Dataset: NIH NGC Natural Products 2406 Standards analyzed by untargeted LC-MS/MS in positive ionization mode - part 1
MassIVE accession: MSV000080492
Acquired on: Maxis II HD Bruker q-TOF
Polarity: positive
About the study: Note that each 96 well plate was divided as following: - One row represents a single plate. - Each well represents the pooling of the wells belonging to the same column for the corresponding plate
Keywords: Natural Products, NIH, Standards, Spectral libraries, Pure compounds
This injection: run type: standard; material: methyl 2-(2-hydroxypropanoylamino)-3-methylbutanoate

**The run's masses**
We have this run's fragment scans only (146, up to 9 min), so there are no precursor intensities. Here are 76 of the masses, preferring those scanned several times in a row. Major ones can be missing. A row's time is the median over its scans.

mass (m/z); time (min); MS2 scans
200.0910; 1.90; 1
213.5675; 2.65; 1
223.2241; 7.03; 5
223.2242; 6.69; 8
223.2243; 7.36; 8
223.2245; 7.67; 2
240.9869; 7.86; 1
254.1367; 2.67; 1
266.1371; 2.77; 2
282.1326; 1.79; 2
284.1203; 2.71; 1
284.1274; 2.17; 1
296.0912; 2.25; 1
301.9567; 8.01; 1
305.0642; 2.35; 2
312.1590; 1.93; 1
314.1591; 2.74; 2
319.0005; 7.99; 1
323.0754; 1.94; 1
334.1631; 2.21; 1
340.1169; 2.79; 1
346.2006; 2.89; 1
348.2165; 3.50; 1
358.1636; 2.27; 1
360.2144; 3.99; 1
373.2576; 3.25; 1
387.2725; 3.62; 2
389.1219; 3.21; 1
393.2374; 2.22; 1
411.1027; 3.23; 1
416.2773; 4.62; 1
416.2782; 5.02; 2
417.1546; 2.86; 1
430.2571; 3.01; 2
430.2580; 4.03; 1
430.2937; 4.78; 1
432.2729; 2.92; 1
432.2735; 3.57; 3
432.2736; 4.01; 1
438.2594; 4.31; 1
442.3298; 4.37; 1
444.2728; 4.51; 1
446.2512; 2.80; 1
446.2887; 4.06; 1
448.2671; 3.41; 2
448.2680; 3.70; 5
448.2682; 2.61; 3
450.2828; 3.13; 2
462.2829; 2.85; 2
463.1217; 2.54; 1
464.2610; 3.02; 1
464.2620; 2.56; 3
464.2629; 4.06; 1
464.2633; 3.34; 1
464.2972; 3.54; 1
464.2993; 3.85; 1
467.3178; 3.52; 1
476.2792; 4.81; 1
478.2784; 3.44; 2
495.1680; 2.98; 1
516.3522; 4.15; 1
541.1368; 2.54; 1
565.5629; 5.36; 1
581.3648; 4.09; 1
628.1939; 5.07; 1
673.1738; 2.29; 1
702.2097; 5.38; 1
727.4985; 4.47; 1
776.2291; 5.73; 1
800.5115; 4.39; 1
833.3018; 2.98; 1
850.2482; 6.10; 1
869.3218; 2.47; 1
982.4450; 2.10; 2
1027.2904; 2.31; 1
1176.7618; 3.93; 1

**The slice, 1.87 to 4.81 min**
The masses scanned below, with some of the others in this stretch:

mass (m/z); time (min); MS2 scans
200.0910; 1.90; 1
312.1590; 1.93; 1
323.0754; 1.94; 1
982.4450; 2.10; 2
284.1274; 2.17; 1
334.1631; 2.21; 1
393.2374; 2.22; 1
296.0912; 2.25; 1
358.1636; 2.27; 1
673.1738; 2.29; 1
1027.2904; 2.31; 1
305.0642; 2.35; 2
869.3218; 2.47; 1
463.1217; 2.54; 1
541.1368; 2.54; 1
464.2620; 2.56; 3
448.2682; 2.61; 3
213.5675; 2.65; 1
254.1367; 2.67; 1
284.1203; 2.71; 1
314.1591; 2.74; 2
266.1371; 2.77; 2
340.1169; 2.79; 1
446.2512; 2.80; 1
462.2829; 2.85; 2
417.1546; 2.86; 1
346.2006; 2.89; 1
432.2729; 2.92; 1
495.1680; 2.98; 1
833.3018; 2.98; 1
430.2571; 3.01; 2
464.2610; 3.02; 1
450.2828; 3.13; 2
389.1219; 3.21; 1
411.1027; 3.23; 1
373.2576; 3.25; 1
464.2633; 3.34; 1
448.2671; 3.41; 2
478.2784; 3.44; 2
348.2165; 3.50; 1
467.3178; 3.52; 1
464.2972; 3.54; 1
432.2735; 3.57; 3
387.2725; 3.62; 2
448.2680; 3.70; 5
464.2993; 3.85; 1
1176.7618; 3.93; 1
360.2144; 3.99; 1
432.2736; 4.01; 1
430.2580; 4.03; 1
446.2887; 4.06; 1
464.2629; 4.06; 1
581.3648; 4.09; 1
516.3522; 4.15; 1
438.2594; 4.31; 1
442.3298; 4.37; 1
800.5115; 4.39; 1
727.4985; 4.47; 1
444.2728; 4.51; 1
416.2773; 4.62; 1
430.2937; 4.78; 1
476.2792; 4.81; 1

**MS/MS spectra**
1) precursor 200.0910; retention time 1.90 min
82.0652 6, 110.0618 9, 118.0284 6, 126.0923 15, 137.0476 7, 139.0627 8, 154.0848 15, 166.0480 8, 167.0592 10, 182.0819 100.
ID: C9H14NO4+; most likely C9H13NO4 as [M+H]+. No structure assigned.
Fragment ions:
82.0652 C5H8N+ (loss of C4H6O4)
110.0618 C6H8NO+ (loss of C3H6O3)
118.0284 C7H4NO+
126.0923 C7H12NO+ (loss of C2H2O3)
154.0848 C8H12NO2+ (loss of CH2O2)
166.0480 C8H8NO3+

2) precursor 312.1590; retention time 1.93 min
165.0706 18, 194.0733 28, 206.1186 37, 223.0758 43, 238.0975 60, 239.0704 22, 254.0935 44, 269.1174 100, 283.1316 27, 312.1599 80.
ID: Tentatively Pronuciferine, COc1cc2c3c(c1OC)C1(C=CC(=O)C=C1)CC3N(C)CC2 (C19H21NO3, [M+H]+).
Fragment ions:
165.0706 C13H9+ (loss of C6H13NO3)
206.1186 C12H16NO2+ (loss of C7H6O)
223.0758 C15H11O2+ (loss of C4H11NO)
239.0704 C15H11O3+ (loss of C4H11N)
269.1174 C17H17O3+ (loss of C2H5N)
283.1316 C18H19O3+ (loss of CH3N)
312.1599 precursor
Candidates for C19H21NO3 [M+H]+, with the chance of each:
Pronuciferine, COc1cc2c3c(c1OC)C1(C=CC(=O)C=C1)CC3N(C)CC2: 0.55
COc1cc2c(cc1OC)C1(Cc3ccccc3O1)CN(C)C2: 0.08
not listed: 0.37

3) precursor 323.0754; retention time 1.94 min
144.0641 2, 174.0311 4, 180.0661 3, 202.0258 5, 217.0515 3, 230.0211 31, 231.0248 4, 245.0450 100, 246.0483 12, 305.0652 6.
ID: [M+H]+ of C15H14O8, probably COC(=O)c1c(O)c(O)cc2oc3c(c(=O)c12)COC(C)(O)C3.
Fragment ions:
245.0450 C13H9O5+ (loss of C2H6O3)
305.0652 C15H13O7+ (loss of H2O)
Candidates for C15H14O8 [M+H]+, with the chance of each:
COC(=O)c1c(O)c(O)cc2oc3c(c(=O)c12)COC(C)(O)C3: 0.77
not listed: 0.23

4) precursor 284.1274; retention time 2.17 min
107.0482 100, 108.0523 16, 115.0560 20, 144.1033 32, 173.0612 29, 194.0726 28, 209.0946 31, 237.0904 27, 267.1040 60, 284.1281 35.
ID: Composition C17H18NO3+; not identified further.
Fragment ions:
107.0482 C7H7O+ (loss of C10H11NO2)
115.0560 C9H7+ (loss of C8H11NO3)
173.0612 C11H9O2+ (loss of C6H9NO)
209.0946 C15H13O+ (loss of C2H5NO2)
237.0904 C16H13O2+ (loss of CH5NO)
267.1040 C17H15O3+ (loss of NH3)
284.1281 precursor

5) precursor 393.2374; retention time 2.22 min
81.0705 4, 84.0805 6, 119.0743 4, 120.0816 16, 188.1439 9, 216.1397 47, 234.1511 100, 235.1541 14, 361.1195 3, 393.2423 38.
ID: Tentative composition C21H33N2O5+.
Fragment ions:
84.0805 C5H10N+
120.0816 C8H10N+
188.1439 C13H18N+
216.1397 C14H18NO+ (loss of C7H15NO4)
234.1511 C14H20NO2+ (loss of C7H13NO3)
393.2423 precursor

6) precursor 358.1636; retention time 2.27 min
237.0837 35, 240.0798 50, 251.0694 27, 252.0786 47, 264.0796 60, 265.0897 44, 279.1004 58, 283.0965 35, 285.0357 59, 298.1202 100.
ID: Composition C20H24NO5+; not identified further.
Fragment ions:
240.0798 C18H10N+
279.1004 C18H15O3+
283.0965 C17H15O4+ (loss of C3H9NO)

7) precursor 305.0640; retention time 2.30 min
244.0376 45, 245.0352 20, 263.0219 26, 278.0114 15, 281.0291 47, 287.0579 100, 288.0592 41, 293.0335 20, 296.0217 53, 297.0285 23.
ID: Composition C15H13O7+; not identified further. Some main peaks are unassigned, so the spectrum may be mixed.

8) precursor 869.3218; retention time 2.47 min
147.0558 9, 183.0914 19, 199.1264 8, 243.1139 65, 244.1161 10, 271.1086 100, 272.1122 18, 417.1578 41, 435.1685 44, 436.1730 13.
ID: Tentative composition C46H45N8O10+. Another ion of the same compound would help confirm this.
Fragment ions:
147.0558 C8H7N2O+
183.0914 C12H11N2+

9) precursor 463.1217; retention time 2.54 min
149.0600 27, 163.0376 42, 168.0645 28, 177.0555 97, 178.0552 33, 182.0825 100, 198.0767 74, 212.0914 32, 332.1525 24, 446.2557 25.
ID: Tentative composition C22H23O11+. A better scan would help confirm this. Some main peaks are unassigned, so the spectrum may be mixed.

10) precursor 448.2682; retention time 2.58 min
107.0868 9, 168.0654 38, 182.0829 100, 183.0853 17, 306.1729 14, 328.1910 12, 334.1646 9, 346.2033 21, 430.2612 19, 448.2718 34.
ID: C25H38NO6+; most likely C25H37NO6 as [M+H]+. No structure assigned.
Fragment ions:
107.0868 C8H11+
168.0654 C8H10NO3+
306.1729 C17H24NO4+ (loss of C8H14O2)
328.1910 C20H26NO3+ (loss of C5H12O3)
334.1646 C18H24NO5+ (loss of C7H14O)
346.2033 C20H28NO4+ (loss of C5H10O2)
430.2612 C25H36NO5+ (loss of H2O)
448.2718 precursor

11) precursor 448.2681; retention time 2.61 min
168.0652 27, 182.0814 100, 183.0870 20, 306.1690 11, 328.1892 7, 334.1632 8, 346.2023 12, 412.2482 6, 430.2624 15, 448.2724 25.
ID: C25H38NO6+; most likely C25H37NO6 as [M+H]+. No structure assigned.
Fragment ions:
168.0652 C8H10NO3+
306.1690 C17H24NO4+ (loss of C8H14O2)
328.1892 C20H26NO3+ (loss of C5H12O3)
334.1632 C18H24NO5+ (loss of C7H14O)
346.2023 C20H28NO4+ (loss of C5H10O2)
412.2482 C25H34NO4+ (loss of 2 H2O)
430.2624 C25H36NO5+ (loss of H2O)
448.2724 precursor

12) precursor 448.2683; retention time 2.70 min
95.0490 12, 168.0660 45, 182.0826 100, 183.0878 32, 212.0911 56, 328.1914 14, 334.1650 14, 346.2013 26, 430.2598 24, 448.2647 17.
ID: C25H38NO6+; most likely C25H37NO6 as [M+H]+. No structure assigned.
Fragment ions:
95.0490 C6H7O+
168.0660 C8H10NO3+
212.0911 C10H14NO4+
328.1914 C20H26NO3+ (loss of C5H12O3)
334.1650 C18H24NO5+ (loss of C7H14O)
346.2013 C20H28NO4+ (loss of C5H10O2)
430.2598 C25H36NO5+ (loss of H2O)
448.2647 precursor

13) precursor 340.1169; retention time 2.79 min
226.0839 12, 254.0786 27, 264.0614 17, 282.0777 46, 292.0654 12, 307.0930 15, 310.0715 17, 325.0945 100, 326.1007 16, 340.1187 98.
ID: C19H18NO5+; most likely C19H17NO5 as [M+H]+. No structure assigned.
Fragment ions:
254.0786 C15H12NO3+ (loss of C4H6O2)
282.0777 C16H12NO4+ (loss of C3H6O)
310.0715 C17H12NO5+ (loss of C2H6)
340.1187 precursor

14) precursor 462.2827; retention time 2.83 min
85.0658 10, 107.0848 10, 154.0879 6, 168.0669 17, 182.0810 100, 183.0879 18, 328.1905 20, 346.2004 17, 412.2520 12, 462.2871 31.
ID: C26H40NO6+; most likely C26H39NO6 as [M+H]+. No structure assigned.
Fragment ions:
85.0658 C5H9O+
107.0848 C8H11+
154.0879 C8H12NO2+
168.0669 C8H10NO3+
183.0879 C6H15O6+
328.1905 C20H26NO3+ (loss of C6H14O3)
346.2004 C20H28NO4+ (loss of C6H12O2)
412.2520 C25H34NO4+
462.2871 precursor

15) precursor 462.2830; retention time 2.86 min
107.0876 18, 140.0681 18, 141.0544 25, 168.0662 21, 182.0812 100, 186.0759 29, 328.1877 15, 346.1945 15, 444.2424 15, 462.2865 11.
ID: C26H40NO6+; most likely C26H39NO6 as [M+H]+. No structure assigned. Class: Prenol lipids. A better scan would help confirm this.
Fragment ions:
141.0544 C7H9O3+
168.0662 C8H10NO3+
186.0759 C8H12NO4+
462.2865 precursor

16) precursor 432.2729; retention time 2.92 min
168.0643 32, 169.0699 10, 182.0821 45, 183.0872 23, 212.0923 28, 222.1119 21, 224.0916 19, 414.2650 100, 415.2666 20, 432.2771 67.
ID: C25H38NO5+; most likely C25H37NO5 as [M+H]+. No structure assigned.
Fragment ions:
168.0643 C8H10NO3+
212.0923 C10H14NO4+
222.1119 C12H16NO3+
224.0916 C11H14NO4+
414.2650 C25H36NO4+ (loss of H2O)
432.2771 precursor

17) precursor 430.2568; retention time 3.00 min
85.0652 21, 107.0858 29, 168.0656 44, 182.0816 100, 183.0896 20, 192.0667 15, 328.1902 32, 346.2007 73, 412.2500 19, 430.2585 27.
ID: C25H36NO5+; most likely C25H35NO5 as [M+H]+. No structure assigned.
Fragment ions:
85.0652 C5H9O+
107.0858 C8H11+
168.0656 C8H10NO3+
192.0667 C10H10NO3+
328.1902 C20H26NO3+ (loss of C5H10O2)
346.2007 C20H28NO4+ (loss of C5H8O)
412.2500 C25H34NO4+ (loss of H2O)
430.2585 precursor

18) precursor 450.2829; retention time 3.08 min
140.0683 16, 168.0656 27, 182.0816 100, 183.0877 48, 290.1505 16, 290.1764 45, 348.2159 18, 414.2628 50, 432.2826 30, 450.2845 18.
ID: Tentative composition C25H40NO6+.
Fragment ions:
168.0656 C8H10NO3+
290.1764 C17H24NO3+ (loss of C8H16O3)
348.2159 C20H30NO4+ (loss of C5H10O2)
414.2628 C25H36NO4+ (loss of 2 H2O)
450.2845 precursor

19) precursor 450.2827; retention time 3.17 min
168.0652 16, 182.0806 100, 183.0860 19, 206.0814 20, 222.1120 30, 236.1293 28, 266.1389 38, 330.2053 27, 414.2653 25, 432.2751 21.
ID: C25H40NO6+; most likely C25H39NO6 as [M+H]+. No structure assigned. Class: Prenol lipids.
Fragment ions:
168.0652 C8H10NO3+
206.0814 C11H12NO3+
222.1120 C12H16NO3+
236.1293 C13H18NO3+
266.1389 C14H20NO4+ (loss of C11H20O2)
330.2053 C20H28NO3+ (loss of C5H12O3)
414.2653 C25H36NO4+ (loss of 2 H2O)
432.2751 C25H38NO5+ (loss of H2O)

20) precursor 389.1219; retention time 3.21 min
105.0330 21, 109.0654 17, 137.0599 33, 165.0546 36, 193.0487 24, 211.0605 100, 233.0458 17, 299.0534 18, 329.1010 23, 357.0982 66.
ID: [M+H]+ of C20H20O8, probably 3-O-methylfunicone, CC=Cc1occ(C(=O)c2c(OC)cc(OC)cc2C(=O)OC)c(=O)c1OC.
Fragment ions:
105.0330 C7H5O+ benzoyl
109.0654 C7H9O+
137.0599 C8H9O2+
165.0546 C9H9O3+
193.0487 C10H9O4+ (loss of C10H12O4)
211.0605 C10H11O5+ (loss of C10H10O3)
233.0458 C12H9O5+ (loss of C8H12O3)
299.0534 C16H11O6+ (loss of C4H10O2)
329.1010 C18H17O6+ (loss of C2H4O2)
357.0982 C19H17O7+ (loss of CH4O)
Candidates for C20H20O8 [M+H]+, with the chance of each:
3-O-methylfunicone, CC=Cc1occ(C(=O)c2c(OC)cc(OC)cc2C(=O)OC)c(=O)c1OC: 0.82
COC(=O)c1cc(OC)c(C2OC(=O)c3c(OC)cc(OC)cc32)c(OC)c1: 0.06
not listed: 0.12

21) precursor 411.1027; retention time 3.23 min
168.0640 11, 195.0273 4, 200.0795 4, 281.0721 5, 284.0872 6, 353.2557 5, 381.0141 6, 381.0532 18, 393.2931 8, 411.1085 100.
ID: Elutes with scan 20, and together they fit one molecule, C20H20O8, as [M+H]+ there and [M+Na]+ here. So this ion is probably C20H20NaO8+.

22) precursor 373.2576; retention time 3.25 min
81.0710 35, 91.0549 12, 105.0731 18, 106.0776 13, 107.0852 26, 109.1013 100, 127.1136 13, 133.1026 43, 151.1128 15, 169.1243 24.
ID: Composition C20H37O6+; not identified further.
Fragment ions:
81.0710 C6H9+
91.0549 C7H7+
107.0852 C8H11+
109.1013 C8H13+
127.1136 C8H15O+
133.1026 C10H13+
151.1128 C10H15O+
169.1243 C10H17O2+
Candidates, with the chance of each:
verbalactone, CCCCCC1CC(O)CC(=O)OC(CCCCC)CC(O)CC(=O)O1 as [M+H]+: 0.09
4-Hydroxy-10-methyl-2-oxecanone, CC1CCCCCC(O)CC(=O)O1 as [2M+H]+: 0.04
4-hydroxy-6-(3-methylbutyl)oxan-2-one, CC(C)CCC1CC(O)CC(=O)O1 as [2M+H]+: 0.04
4-hydroxy-6-pentyloxan-2-one, CCCCCC1CC(O)CC(=O)O1 as [2M+H]+: 0.03
not listed: 0.80

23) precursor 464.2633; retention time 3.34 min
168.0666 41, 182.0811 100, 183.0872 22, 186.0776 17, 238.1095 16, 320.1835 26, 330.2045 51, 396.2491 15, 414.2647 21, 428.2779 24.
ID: Tentative composition C25H38NO7+.
Fragment ions:
168.0666 C8H10NO3+
186.0776 C8H12NO4+
238.1095 C12H16NO4+
320.1835 C18H26NO4+ (loss of C7H12O3)
330.2045 C20H28NO3+ (loss of C5H10O4)

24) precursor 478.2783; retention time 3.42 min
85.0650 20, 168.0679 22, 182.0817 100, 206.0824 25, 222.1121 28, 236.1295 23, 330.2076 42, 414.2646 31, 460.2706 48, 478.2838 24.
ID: Composition C26H40NO7+; not identified further.
Fragment ions:
85.0650 C5H9O+
206.0824 C11H12NO3+
222.1121 C12H16NO3+
236.1295 C13H18NO3+
330.2076 C20H28NO3+ (loss of C6H12O4)
414.2646 C25H36NO4+ (loss of CH2O2 + H2O)
460.2706 C26H38NO6+ (loss of H2O)
478.2838 precursor

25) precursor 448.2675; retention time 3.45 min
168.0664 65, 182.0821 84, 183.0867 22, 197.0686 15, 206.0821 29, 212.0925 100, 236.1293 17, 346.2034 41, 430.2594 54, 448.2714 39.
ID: C25H38NO6+; most likely C25H37NO6 as [M+H]+. No structure assigned.
Fragment ions:
168.0664 C8H10NO3+
206.0821 C11H12NO3+
212.0925 C10H14NO4+
236.1293 C13H18NO3+
346.2034 C20H28NO4+ (loss of C5H10O2)
430.2594 C25H36NO5+ (loss of H2O)
448.2714 precursor

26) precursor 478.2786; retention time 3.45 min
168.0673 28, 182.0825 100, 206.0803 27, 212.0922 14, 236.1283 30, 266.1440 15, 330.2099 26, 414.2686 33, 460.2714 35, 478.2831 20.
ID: Tentative composition C26H40NO7+. A better scan would help confirm this.
Fragment ions:
168.0673 C8H10NO3+
206.0803 C11H12NO3+
212.0922 C10H14NO4+
236.1283 C13H18NO3+
330.2099 C20H28NO3+ (loss of C6H12O4)
414.2686 C25H36NO4+ (loss of CH2O2 + H2O)
460.2714 C26H38NO6+ (loss of H2O)
478.2831 precursor

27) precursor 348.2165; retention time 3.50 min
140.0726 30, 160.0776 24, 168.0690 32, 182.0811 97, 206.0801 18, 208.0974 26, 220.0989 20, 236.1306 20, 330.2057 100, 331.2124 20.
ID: Tentative composition C20H30NO4+.
Fragment ions:
160.0776 C10H10NO+ (loss of C10H20O3)
206.0801 C11H12NO3+ (loss of C9H18O)
208.0974 C11H14NO3+ (loss of C9H16O)
220.0989 C12H14NO3+ (loss of C8H16O)
236.1306 C13H18NO3+ (loss of C7H12O)
330.2057 C20H28NO3+ (loss of H2O)

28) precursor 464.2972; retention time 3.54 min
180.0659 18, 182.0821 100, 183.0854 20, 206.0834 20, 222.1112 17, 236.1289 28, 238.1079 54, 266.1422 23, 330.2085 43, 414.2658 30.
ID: Tentative composition C26H42NO6+.
Fragment ions:
180.0659 C9H10NO3+
206.0834 C11H12NO3+
222.1112 C12H16NO3+
236.1289 C13H18NO3+
238.1079 C12H16NO4+
330.2085 C20H28NO3+ (loss of C6H14O3)
414.2658 C25H36NO4+

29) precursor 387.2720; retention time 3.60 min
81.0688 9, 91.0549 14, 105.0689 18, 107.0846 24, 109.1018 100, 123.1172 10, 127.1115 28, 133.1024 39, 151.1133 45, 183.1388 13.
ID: Tentative composition C21H39O6+.
Fragment ions:
81.0688 C6H9+
91.0549 C7H7+
105.0689 C8H9+
107.0846 C8H11+
109.1018 C8H13+
123.1172 C9H15+
127.1115 C8H15O+
133.1024 C10H13+
151.1133 C10H15O+
183.1388 C11H19O2+

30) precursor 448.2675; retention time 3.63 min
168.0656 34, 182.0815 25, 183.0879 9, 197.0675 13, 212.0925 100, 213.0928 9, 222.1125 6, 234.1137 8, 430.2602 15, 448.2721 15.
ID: Tentative composition C25H38NO6+.
Fragment ions:
168.0656 C8H10NO3+
183.0879 C6H15O6+
212.0925 C10H14NO4+
213.0928 C14H13O2+
222.1125 C12H16NO3+
234.1137 C13H16NO3+
430.2602 C25H36NO5+ (loss of H2O)
448.2721 precursor

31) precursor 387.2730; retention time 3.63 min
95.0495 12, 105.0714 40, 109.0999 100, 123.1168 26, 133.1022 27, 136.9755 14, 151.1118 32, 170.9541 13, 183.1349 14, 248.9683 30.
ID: Tentative composition C21H39O6+.
Fragment ions:
95.0495 C6H7O+
105.0714 C8H9+
109.0999 C8H13+
123.1168 C9H15+
133.1022 C10H13+
151.1118 C10H15O+

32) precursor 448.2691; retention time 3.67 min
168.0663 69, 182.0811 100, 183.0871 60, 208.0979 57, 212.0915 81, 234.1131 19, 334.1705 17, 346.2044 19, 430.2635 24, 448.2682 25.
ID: Tentative composition C25H38NO6+.
Fragment ions:
168.0663 C8H10NO3+
183.0871 C6H15O6+
208.0979 C11H14NO3+
212.0915 C10H14NO4+
234.1131 C13H16NO3+
346.2044 C20H28NO4+ (loss of C5H10O2)
430.2635 C25H36NO5+ (loss of H2O)
448.2682 precursor

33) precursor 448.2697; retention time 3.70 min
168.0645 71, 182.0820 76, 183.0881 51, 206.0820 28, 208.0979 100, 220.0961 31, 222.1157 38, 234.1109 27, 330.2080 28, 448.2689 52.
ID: Tentative composition C25H38NO6+.
Fragment ions:
168.0645 C8H10NO3+
183.0881 C6H15O6+
206.0820 C11H12NO3+
208.0979 C11H14NO3+
220.0961 C12H14NO3+
234.1109 C13H16NO3+
330.2080 C20H28NO3+ (loss of C5H10O3)
448.2689 precursor

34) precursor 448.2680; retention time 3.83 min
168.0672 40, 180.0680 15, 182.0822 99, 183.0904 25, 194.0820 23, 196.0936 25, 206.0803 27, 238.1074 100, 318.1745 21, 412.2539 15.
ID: Tentative composition C25H38NO6+.
Fragment ions:
168.0672 C8H10NO3+
194.0820 C10H12NO3+
206.0803 C11H12NO3+
238.1074 C12H16NO4+

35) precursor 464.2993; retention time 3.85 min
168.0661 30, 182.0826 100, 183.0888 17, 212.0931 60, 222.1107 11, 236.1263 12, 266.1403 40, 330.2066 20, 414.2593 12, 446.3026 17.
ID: Tentative composition C26H42NO6+.
Fragment ions:
168.0661 C8H10NO3+
212.0931 C10H14NO4+
222.1107 C12H16NO3+
236.1263 C13H18NO3+
266.1403 C14H20NO4+ (loss of C12H22O2)
330.2066 C20H28NO3+ (loss of C6H14O3)
414.2593 C25H36NO4+

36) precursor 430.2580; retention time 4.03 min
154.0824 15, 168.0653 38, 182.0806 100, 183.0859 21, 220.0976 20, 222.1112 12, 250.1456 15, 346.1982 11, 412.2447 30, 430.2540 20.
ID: Tentative composition C25H36NO5+.
Fragment ions:
168.0653 C8H10NO3+
220.0976 C12H14NO3+
222.1112 C12H16NO3+
250.1456 C14H20NO3+ (loss of C11H16O2)
346.1982 C20H28NO4+ (loss of C5H8O)
412.2447 C25H34NO4+ (loss of H2O)
430.2540 precursor

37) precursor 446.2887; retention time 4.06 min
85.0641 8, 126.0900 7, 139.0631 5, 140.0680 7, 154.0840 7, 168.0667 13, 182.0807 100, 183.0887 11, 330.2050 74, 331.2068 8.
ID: Tentative composition C26H40NO5+.
Fragment ions:
85.0641 C5H9O+
126.0900 C7H12NO+
168.0667 C8H10NO3+
330.2050 C20H28NO3+ (loss of C6H12O2)
Candidates for C26H39NO5 [M+H]+, with the chance of each:
Piericidin G, COc1[nH]c(CC=C(C)CC=CC(C)=CC(C)C(OC)C2(C)OC2C)c(C)c(=O)c1OC: 0.19
COc1nc(CC=C(C)CC(C)=CC(C)=CC(C)C(O)C2(C)OC2C)c(C)c(O)c1OC: 0.10
Piericidin C5, CCC1OC1(C)C(O)C(C)C=C(C)C=CCC(C)=CCc1nc(OC)c(OC)c(O)c1C: 0.06
not listed: 0.65

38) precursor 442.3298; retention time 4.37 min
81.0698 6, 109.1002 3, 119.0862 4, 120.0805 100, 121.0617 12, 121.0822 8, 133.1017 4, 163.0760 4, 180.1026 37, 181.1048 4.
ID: C28H44NO3+; most likely C28H43NO3 as [M+H]+. No structure assigned.
Fragment ions:
81.0698 C6H9+
120.0805 C8H10N+
133.1017 C10H13+
180.1026 C10H14NO2+
Candidates for C28H43NO3 [M+H]+, with the chance of each:
CCCCCCCCCCCCCC=CC=CC(=O)NC(Cc1ccccc1)C(=O)OC (in silico): 0.12
not listed: 0.88

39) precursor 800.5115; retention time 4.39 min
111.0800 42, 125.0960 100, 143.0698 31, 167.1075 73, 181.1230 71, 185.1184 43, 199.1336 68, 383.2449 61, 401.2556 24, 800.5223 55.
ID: C42H74NO13+; most likely C42H70O13 as [M+NH4]+. No structure assigned. Class: Carboxylic acids and derivatives.
Fragment ions:
111.0800 C7H11O+
125.0960 C8H13O+
143.0698 C7H11O3+
167.1075 C10H15O2+
181.1230 C11H17O2+
185.1184 C10H17O3+
199.1336 C11H19O3+
383.2449 C21H35O6+
401.2556 C21H37O7+
800.5223 precursor
Candidates for C42H70O13 [M+NH4]+, with the chance of each:
CCC(O)CC1CCC(C(C)C(=O)OC(C)CC2CCC(C(C)C(=O)OC(CC)CC3CCC(C(C)C(=O)OC(C)CC4CCC(C(C)C(=O)O)O4)O3)O2)O1: 0.15
CCC(O)CC1CCC(C(C)C(=O)OC(CC)CC2CCC(C(C)C(=O)OC(C)CC3CCC(C(C)C(=O)OC(C)CC4CCC(C(C)C(=O)O)O4)O3)O2)O1: 0.10
not listed: 0.75

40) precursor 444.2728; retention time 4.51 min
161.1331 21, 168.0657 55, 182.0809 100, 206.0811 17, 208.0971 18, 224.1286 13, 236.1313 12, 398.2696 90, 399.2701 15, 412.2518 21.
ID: Tentative composition C26H38NO5+.
Fragment ions:
161.1331 C12H17+
168.0657 C8H10NO3+
206.0811 C11H12NO3+
208.0971 C11H14NO3+
224.1286 C12H18NO3+
398.2696 C25H36NO3+ (loss of CH2O2)
412.2518 C25H34NO4+ (loss of CH4O)

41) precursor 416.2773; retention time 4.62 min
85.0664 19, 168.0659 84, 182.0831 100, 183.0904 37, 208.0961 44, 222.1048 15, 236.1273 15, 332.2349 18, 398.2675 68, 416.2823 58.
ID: Tentatively Piericidin-A1-CD, CC=C(C)C(O)C(C)C=C(C)C=CCC(C)=CCc1[nH]c(OC)c(OC)c(=O)c1C (C25H37NO4, [M+H]+).
Fragment ions:
85.0664 C5H9O+
168.0659 C8H10NO3+
208.0961 C11H14NO3+
236.1273 C13H18NO3+ (loss of C12H20O)
398.2675 C25H36NO3+ (loss of H2O)
416.2823 precursor
Candidates for C25H37NO4 [M+H]+, with the chance of each:
Piericidin-A1-CD, CC=C(C)C(O)C(C)C=C(C)C=CCC(C)=CCc1[nH]c(OC)c(OC)c(=O)c1C: 0.60
COc1[nH]c(CC=C(C)CC=CC(C)=CC(C)C=CC(C)OC)c(C)c(=O)c1OC: 0.10
COc1[nH]c(CC=C(C)CC=CC(C)=CC(C)C=C(C)C(C)O)c(C)c(=O)c1OC: 0.08
CC=C(C)C(O)C(C)C=CC(C)=CCC(C)=CCc1[nH]c(OC)c(OC)c(=O)c1C: 0.07
CC=CC(OC)C(C)C=C(C)C=CCC(C)=CCc1[nH]c(OC)c(OC)c(=O)c1C: 0.07
not listed: 0.08

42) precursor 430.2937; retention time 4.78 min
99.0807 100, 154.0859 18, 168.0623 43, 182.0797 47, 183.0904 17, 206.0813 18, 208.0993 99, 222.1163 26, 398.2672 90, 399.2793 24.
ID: Tentative composition C26H40NO4+.
Fragment ions:
99.0807 C6H11O+
154.0859 C8H12NO2+
206.0813 C11H12NO3+
208.0993 C11H14NO3+
398.2672 C25H36NO3+ (loss of CH4O)

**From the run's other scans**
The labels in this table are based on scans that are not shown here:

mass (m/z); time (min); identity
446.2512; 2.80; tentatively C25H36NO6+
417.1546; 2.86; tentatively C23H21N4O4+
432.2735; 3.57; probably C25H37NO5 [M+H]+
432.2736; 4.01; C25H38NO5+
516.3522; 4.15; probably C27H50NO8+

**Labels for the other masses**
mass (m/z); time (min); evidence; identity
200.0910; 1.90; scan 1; probably C9H13NO4 [M+H]+
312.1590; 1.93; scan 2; tentatively Pronuciferine, C19H21NO3 [M+H]+
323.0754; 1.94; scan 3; likely COC(=O)c1c(O)c(O)cc2oc3c(c(=O)c12)COC(C)(O)C3, C15H14O8 [M+H]+
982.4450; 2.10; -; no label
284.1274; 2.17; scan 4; C17H18NO3+
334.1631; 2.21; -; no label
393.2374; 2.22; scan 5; tentatively C21H33N2O5+
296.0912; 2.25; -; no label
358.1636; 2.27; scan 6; C20H24NO5+
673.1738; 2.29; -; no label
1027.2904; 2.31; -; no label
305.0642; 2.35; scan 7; probably C15H13O7+ (the spectrum may be mixed)
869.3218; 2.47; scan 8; tentatively C46H45N8O10+
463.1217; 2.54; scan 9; tentatively C22H23O11+ (the spectrum may be mixed)
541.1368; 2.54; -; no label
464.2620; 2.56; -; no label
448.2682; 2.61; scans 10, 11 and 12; probably C25H37NO6 [M+H]+
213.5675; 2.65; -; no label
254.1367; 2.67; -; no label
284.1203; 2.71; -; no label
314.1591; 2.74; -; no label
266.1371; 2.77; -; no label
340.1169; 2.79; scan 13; probably C19H17NO5 [M+H]+
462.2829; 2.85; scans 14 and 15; probably C26H39NO6 [M+H]+
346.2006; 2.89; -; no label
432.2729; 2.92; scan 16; probably C25H37NO5 [M+H]+
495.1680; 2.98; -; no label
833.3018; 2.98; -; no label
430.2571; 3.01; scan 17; probably C25H35NO5 [M+H]+
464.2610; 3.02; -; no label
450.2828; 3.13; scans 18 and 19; probably C25H39NO6 [M+H]+
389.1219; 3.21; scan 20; likely 3-O-methylfunicone, C20H20O8 [M+H]+
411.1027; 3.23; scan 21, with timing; probably [M+Na]+ of the molecule that gives 389.1219 (likely 3-O-methylfunicone)
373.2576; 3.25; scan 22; C20H37O6+
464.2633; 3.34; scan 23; tentatively C25H38NO7+
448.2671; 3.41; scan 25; probably C25H37NO6 [M+H]+
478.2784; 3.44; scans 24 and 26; C26H40NO7+
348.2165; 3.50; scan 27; tentatively C20H30NO4+
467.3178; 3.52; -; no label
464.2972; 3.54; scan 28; tentatively C26H42NO6+
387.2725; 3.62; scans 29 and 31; tentatively C21H39O6+
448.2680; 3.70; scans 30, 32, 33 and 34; tentatively C25H38NO6+
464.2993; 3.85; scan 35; tentatively C26H42NO6+
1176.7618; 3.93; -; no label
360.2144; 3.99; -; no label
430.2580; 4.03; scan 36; tentatively C25H36NO5+
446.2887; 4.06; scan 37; tentatively C26H40NO5+
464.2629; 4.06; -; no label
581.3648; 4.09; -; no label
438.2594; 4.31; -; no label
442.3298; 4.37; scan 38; probably C28H43NO3 [M+H]+
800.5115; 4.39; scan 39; probably C42H70O13 [M+NH4]+
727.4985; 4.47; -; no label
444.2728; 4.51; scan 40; tentatively C26H38NO5+
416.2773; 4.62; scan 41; tentatively Piericidin-A1-CD, C25H37NO4 [M+H]+
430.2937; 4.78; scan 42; tentatively C26H40NO4+
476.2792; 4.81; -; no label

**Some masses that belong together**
- At 3.21 min, 2 masses probably come from one molecule, likely 3-O-methylfunicone (C20H20O8): 389.1219 [M+H]+ and 411.1027 [M+Na]+.